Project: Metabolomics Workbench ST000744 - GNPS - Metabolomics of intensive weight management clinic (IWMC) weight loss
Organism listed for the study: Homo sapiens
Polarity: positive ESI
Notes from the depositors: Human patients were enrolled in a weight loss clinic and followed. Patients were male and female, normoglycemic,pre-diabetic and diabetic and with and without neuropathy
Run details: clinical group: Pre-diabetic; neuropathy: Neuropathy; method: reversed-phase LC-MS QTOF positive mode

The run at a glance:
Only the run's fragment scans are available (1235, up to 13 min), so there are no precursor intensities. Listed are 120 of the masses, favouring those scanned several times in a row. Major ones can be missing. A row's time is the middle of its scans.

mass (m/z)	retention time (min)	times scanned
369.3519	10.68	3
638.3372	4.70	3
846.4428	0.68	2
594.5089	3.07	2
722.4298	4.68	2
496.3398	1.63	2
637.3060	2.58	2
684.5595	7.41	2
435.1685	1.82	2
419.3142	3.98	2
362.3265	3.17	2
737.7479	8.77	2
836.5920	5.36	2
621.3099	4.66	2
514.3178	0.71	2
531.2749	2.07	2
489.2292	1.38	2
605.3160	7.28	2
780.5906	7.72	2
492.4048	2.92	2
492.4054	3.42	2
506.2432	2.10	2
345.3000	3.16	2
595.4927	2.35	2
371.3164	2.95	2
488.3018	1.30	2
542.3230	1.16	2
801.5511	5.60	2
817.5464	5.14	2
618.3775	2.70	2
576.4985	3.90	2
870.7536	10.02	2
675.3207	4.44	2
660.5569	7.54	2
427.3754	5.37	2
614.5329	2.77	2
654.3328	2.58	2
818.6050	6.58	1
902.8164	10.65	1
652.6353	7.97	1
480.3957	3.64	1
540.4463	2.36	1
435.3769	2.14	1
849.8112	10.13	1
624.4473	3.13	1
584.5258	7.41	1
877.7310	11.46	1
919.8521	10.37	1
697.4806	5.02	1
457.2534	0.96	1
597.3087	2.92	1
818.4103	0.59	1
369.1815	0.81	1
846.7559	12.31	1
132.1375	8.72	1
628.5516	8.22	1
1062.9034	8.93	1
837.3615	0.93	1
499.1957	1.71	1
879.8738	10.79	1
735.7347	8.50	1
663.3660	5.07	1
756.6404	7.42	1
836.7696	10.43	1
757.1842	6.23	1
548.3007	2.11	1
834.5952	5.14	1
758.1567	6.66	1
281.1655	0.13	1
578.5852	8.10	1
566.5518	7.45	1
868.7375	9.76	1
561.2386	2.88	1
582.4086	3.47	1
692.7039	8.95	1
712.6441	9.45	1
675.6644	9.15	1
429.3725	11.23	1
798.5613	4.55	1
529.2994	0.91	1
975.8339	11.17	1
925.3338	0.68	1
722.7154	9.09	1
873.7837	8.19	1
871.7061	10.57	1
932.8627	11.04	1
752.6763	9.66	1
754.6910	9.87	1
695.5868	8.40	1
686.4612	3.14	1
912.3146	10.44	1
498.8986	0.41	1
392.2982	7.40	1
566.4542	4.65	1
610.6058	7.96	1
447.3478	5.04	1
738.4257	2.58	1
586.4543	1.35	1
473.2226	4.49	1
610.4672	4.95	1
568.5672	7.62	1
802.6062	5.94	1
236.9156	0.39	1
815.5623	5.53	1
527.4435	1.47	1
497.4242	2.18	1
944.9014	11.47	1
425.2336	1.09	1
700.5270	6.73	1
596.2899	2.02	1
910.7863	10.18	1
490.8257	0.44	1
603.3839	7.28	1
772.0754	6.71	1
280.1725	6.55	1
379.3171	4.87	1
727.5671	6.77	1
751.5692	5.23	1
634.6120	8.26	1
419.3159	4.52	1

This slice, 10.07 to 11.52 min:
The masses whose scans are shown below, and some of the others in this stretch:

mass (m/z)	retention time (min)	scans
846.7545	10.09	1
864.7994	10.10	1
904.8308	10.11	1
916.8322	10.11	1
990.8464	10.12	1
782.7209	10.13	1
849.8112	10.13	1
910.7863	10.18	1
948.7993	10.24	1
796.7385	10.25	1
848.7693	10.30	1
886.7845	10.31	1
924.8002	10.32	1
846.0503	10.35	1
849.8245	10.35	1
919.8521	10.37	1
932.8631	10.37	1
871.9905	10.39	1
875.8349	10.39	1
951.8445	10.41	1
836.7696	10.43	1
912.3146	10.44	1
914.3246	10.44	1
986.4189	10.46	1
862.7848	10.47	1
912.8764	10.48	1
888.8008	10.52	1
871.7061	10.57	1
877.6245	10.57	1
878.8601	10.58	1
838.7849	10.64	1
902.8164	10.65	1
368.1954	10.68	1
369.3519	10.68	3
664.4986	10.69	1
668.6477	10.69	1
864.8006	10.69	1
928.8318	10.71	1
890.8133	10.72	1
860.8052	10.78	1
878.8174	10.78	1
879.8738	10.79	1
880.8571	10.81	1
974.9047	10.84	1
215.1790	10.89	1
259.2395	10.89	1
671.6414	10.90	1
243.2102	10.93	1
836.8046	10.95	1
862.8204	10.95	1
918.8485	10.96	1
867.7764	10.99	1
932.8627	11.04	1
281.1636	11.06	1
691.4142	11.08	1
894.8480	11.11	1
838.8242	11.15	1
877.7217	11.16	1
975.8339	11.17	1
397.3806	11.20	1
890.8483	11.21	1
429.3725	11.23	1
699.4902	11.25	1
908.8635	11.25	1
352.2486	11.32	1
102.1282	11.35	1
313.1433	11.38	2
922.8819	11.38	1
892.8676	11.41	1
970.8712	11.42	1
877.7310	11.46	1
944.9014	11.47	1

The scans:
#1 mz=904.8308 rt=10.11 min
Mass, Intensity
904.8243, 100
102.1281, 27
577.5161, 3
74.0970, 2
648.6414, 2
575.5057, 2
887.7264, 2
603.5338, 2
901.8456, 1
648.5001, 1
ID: Tentative composition C57H110NO6+. Confidence 0.86.
Peak formulas, by exact mass:
- 577.5161 C37H69O4+
- 603.5338 C39H71O4+
- 904.8243 C57H110NO6+ (precursor)

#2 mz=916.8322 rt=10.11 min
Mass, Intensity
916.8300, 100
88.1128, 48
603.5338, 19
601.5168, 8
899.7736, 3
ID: Composition C58H110NO6+; not identified further. This scan alone may not settle the call. Confidence 0.93.
Peak formulas, by exact mass:
- 601.5168 C39H69O4+
- 603.5338 C39H71O4+
- 916.8300 C58H110NO6+ (precursor)

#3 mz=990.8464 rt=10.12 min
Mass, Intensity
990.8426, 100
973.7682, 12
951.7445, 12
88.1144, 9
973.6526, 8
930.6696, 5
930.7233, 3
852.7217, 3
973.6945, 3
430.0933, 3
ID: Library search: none. Formula: undetermined.

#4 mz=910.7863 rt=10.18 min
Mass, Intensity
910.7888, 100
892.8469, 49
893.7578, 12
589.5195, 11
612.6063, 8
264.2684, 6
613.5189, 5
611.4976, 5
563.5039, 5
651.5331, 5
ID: Composition C58H104NO6+; not identified further.

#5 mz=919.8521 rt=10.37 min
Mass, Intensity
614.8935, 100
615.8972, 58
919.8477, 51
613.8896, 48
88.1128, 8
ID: Tentative composition C58H112NO6+. What was isolated is the M+1 isotope of that ion.

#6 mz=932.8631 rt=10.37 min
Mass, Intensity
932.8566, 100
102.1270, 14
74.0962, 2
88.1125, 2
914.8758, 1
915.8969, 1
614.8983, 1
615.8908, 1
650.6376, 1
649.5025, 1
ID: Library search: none. Formula: undetermined. By mass alone: 102.1270 C6H16N+, 88.1125 C5H14N+, 74.0962 C4H12N+.

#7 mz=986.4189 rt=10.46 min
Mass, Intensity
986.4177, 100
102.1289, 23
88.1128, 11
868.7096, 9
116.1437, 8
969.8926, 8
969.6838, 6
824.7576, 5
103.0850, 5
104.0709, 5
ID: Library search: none. Formula: undetermined. By mass alone: 116.1437 C7H18N+, 104.0709 C4H10NO2+.

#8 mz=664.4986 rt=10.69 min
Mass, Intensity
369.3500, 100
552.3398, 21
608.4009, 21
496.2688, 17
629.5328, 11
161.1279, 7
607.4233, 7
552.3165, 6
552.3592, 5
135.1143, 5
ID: Tentative composition C39H70NO5S+. This scan alone may not settle the call. Confidence 0.75.
Peak formulas, by exact mass:
- 369.3500 C27H45+

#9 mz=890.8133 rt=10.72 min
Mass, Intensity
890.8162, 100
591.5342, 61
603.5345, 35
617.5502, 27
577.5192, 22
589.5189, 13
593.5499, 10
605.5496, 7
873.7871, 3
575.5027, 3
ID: Lipid: TG 53:2 (C56H104O6, [M+NH4]+).
Peak formulas, by exact mass:
- 575.5027 C37H67O4+
- 577.5192 C37H69O4+
- 589.5189 C38H69O4+
- 591.5342 C38H71O4+
- 593.5499 C38H73O4+
- 603.5345 C39H71O4+
- 605.5496 C39H73O4+
- 617.5502 C40H73O4+
- 873.7871 C56H105O6+ loss of NH3
- 890.8162 C56H108NO6+ (precursor)

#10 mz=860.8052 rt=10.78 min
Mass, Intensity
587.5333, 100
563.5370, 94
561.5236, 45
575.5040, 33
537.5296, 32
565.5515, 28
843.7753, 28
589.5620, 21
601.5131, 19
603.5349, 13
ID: Tentative composition C55H106NO5+. This ion alone may not settle the call. Confidence 0.85.
Peak formulas, by exact mass:
- 561.5236 C37H69O3+
- 563.5370 C37H71O3+
- 575.5040 C37H67O4+
- 603.5349 C39H71O4+
- 843.7753 C55H103O5+ loss of NH3

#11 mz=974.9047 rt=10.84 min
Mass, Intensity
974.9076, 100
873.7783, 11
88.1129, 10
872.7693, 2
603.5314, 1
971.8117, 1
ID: Tentative composition C62H118NO6+. What was isolated is the M+2 isotope of that ion. Confidence 0.60.

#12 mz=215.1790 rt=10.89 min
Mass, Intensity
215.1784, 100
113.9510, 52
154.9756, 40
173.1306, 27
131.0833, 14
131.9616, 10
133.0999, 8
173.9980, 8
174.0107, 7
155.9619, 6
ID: Tentative composition C16H23+. The call may need more than this one scan. Much of the strong signal is not assigned to this ion.

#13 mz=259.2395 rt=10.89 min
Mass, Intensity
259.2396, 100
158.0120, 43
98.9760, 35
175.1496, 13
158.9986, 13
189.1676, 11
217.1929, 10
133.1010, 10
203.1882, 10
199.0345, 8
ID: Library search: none. Formula: undetermined. Losses from the precursor: C3H6 to 217.1929.

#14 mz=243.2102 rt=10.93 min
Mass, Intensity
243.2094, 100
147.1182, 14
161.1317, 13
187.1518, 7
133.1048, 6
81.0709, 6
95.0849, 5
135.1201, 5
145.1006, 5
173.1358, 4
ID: Tentative composition C18H27+. This scan alone may not settle the call.

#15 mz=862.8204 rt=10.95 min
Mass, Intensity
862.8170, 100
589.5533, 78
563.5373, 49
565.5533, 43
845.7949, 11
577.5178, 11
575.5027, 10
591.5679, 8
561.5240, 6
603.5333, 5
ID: TG O-52:2, C55H104O5, [M+NH4]+ (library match).
Peak formulas, by exact mass:
- 561.5240 C37H69O3+
- 563.5373 C37H71O3+
- 577.5178 C37H69O4+
- 589.5533 C39H73O3+
- 591.5679 C39H75O3+
- 845.7949 C55H105O5+ loss of NH3
- 862.8170 C55H108NO5+ (precursor)

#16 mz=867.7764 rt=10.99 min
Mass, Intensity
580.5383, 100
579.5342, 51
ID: Elutes with scan 15, and the two masses fit one molecule, C55H104O5, as [M+NH4]+ there and [M+Na]+ here. So this ion is probably C55H104NaO5+.

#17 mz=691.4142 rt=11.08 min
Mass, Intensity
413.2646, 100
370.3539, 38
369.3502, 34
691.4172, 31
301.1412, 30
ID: Tentative composition C40H60NaO8+. Confidence 0.68.
Peak formulas, by exact mass:
- 301.1412 C16H22NaO4+
- 413.2646 C24H38NaO4+
- 691.4172 C40H60NaO8+ (precursor)

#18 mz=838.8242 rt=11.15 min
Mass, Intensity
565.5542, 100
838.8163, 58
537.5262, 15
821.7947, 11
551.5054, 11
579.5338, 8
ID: Tentative composition C53H108NO5+.
Peak formulas, by exact mass:
- 565.5542 C37H73O3+
- 821.7947 C53H105O5+ loss of NH3
- 838.8163 C53H108NO5+ (precursor)

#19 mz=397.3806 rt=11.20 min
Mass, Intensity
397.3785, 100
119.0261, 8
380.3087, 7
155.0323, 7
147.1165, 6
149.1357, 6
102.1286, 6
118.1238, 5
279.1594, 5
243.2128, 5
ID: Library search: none. Formula: undetermined. By mass alone: 147.1165 C11H15+.

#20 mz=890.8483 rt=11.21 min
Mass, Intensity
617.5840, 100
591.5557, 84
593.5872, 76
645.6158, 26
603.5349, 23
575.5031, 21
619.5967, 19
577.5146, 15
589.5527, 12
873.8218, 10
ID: Tentative composition C57H112NO5+. Confidence 0.56.
Peak formulas, by exact mass:
- 589.5527 C39H73O3+
- 593.5872 C39H77O3+
- 617.5840 C41H77O3+
- 645.6158 C43H81O3+
- 873.8218 C57H109O5+ loss of NH3

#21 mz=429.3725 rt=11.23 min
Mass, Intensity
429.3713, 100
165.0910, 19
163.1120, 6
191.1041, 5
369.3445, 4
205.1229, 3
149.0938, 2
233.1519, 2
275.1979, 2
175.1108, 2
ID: Composition C29H49O2+; not identified further. This scan alone may not settle the call. Confidence 0.97.
Peak formulas, by exact mass:
- 163.1120 C11H15O+
- 165.0910 C10H13O2+
- 175.1108 C12H15O+
- 205.1229 C13H17O2+
- 429.3713 C29H49O2+ (precursor)

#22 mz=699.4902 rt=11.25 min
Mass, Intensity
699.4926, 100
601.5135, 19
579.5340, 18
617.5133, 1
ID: Likely the lipid PA 34:0 (C37H73O8P, [M+Na]+). Confidence 0.87.
Peak formulas, by exact mass:
- 579.5340 C35H72NaO4+ loss of C2HO4P
- 601.5135 C37H70NaO4+ loss of H3PO4
- 617.5133 C37H70NaO5+ loss of H3O3P
- 699.4926 C37H73NaO8P+ (precursor)

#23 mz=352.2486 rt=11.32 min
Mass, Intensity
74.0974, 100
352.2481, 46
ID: Composition C20H34NO4+; not identified further. This scan alone may not settle the call.

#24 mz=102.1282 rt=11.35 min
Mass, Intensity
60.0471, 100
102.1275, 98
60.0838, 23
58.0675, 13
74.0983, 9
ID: Tentative composition C6H16N+. Much of the strong signal is not assigned to this ion.

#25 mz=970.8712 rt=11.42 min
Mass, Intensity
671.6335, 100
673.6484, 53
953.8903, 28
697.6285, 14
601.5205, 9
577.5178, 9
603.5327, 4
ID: Tentative composition C60H117NNaO6+. This ion alone may not settle the call. Confidence 0.79.
Peak formulas, by exact mass:
- 671.6335 C45H83O3+

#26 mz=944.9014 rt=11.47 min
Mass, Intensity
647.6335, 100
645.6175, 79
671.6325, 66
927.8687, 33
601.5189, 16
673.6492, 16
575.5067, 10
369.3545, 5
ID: Tentative composition C61H118NO5+.
Peak formulas, by exact mass:
- 645.6175 C43H81O3+
- 647.6335 C43H83O3+
- 671.6325 C45H83O3+
- 673.6492 C45H85O3+
- 927.8687 C61H115O5+ loss of NH3

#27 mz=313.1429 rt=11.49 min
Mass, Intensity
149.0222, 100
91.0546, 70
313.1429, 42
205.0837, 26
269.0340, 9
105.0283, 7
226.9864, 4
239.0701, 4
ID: [M+H]+ of C19H20O4; a weak lead is Benzyl butyl phthalate, CCCCOC(=O)c1ccccc1C(=O)OCc1ccccc1 or something close to it. The call may need more than this one scan. Confidence 0.56.
Peak formulas, by exact mass:
- 91.0546 C7H7+
- 149.0222 C8H5O3+ loss of C11H16O
- 239.0701 C15H11O3+ loss of C4H10O
- 313.1429 C19H21O4+ (precursor)

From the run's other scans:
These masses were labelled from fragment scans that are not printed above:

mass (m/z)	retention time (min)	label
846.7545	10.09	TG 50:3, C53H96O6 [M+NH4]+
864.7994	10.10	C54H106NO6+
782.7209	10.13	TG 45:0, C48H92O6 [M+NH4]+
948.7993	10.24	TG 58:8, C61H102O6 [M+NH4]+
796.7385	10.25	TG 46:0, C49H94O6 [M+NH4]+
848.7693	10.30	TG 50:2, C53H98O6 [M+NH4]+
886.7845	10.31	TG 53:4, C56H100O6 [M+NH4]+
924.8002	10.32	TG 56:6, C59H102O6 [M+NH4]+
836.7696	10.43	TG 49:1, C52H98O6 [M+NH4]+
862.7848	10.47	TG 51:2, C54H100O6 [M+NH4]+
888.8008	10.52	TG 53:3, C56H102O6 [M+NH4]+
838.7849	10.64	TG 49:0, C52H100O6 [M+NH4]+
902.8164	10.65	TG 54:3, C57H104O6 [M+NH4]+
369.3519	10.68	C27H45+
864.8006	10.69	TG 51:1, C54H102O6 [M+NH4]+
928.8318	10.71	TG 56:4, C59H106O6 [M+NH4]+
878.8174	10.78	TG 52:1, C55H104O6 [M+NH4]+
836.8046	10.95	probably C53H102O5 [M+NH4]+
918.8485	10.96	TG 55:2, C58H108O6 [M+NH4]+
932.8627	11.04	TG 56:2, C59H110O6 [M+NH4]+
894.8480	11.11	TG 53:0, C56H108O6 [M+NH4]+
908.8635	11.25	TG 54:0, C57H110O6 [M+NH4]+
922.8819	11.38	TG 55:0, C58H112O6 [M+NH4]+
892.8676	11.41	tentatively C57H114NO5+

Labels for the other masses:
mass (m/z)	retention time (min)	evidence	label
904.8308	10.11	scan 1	tentatively C57H110NO6+
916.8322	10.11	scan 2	probably C58H110NO6+
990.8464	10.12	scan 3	unlabelled
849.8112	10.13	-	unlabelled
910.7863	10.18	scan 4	probably C58H104NO6+
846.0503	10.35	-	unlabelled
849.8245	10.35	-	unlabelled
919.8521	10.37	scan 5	perhaps an isotope peak of C58H112NO6+
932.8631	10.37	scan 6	unlabelled
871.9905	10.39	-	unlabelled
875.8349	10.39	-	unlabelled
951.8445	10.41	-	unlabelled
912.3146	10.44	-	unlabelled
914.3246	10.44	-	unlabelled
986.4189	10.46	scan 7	unlabelled
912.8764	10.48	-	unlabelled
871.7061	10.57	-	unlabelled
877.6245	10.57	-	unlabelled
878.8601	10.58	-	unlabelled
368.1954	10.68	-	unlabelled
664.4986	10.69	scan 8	tentatively C39H70NO5S+
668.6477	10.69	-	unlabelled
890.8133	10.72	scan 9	TG 53:2, C56H104O6 [M+NH4]+
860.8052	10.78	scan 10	tentatively C55H106NO5+
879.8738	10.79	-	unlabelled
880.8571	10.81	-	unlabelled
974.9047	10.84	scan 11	perhaps an isotope peak of C62H118NO6+
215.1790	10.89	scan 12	tentatively C16H23+ (the spectrum may be mixed)
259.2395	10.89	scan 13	unlabelled
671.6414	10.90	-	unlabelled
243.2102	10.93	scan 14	tentatively C18H27+
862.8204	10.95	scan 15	putatively TG O-52:2, C55H104O5 [M+NH4]+
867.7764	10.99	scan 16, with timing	probably [M+Na]+ of the molecule that gives 862.8204 (putatively TG O-52:2)
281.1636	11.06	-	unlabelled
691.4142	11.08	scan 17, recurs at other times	tentatively C40H60NaO8+ (perhaps background, or a peak's tail)
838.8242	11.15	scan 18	tentatively C53H108NO5+
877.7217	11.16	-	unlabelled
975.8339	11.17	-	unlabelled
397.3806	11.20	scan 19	unlabelled
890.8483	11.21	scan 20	tentatively C57H112NO5+
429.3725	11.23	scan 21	probably C29H49O2+
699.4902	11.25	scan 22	likely PA 34:0, C37H73O8P [M+Na]+
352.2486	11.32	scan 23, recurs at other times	probably C20H34NO4+ (perhaps background, or a peak's tail)
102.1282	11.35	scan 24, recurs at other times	tentatively C6H16N+ (the spectrum may be mixed) (perhaps background, or a peak's tail)
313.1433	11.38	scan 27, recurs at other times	tentatively Benzyl butyl phthalate or an isomer, C19H20O4 [M+H]+, usually a lab contaminant (perhaps background, or a peak's tail)
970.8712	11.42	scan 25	tentatively C60H117NNaO6+
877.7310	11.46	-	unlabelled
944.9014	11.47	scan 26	tentatively C61H118NO5+

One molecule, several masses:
- At 10.95 min, 2 masses probably come from one molecule, putatively TG O-52:2 (C55H104O5): 862.8204 [M+NH4]+ and 867.7764 [M+Na]+.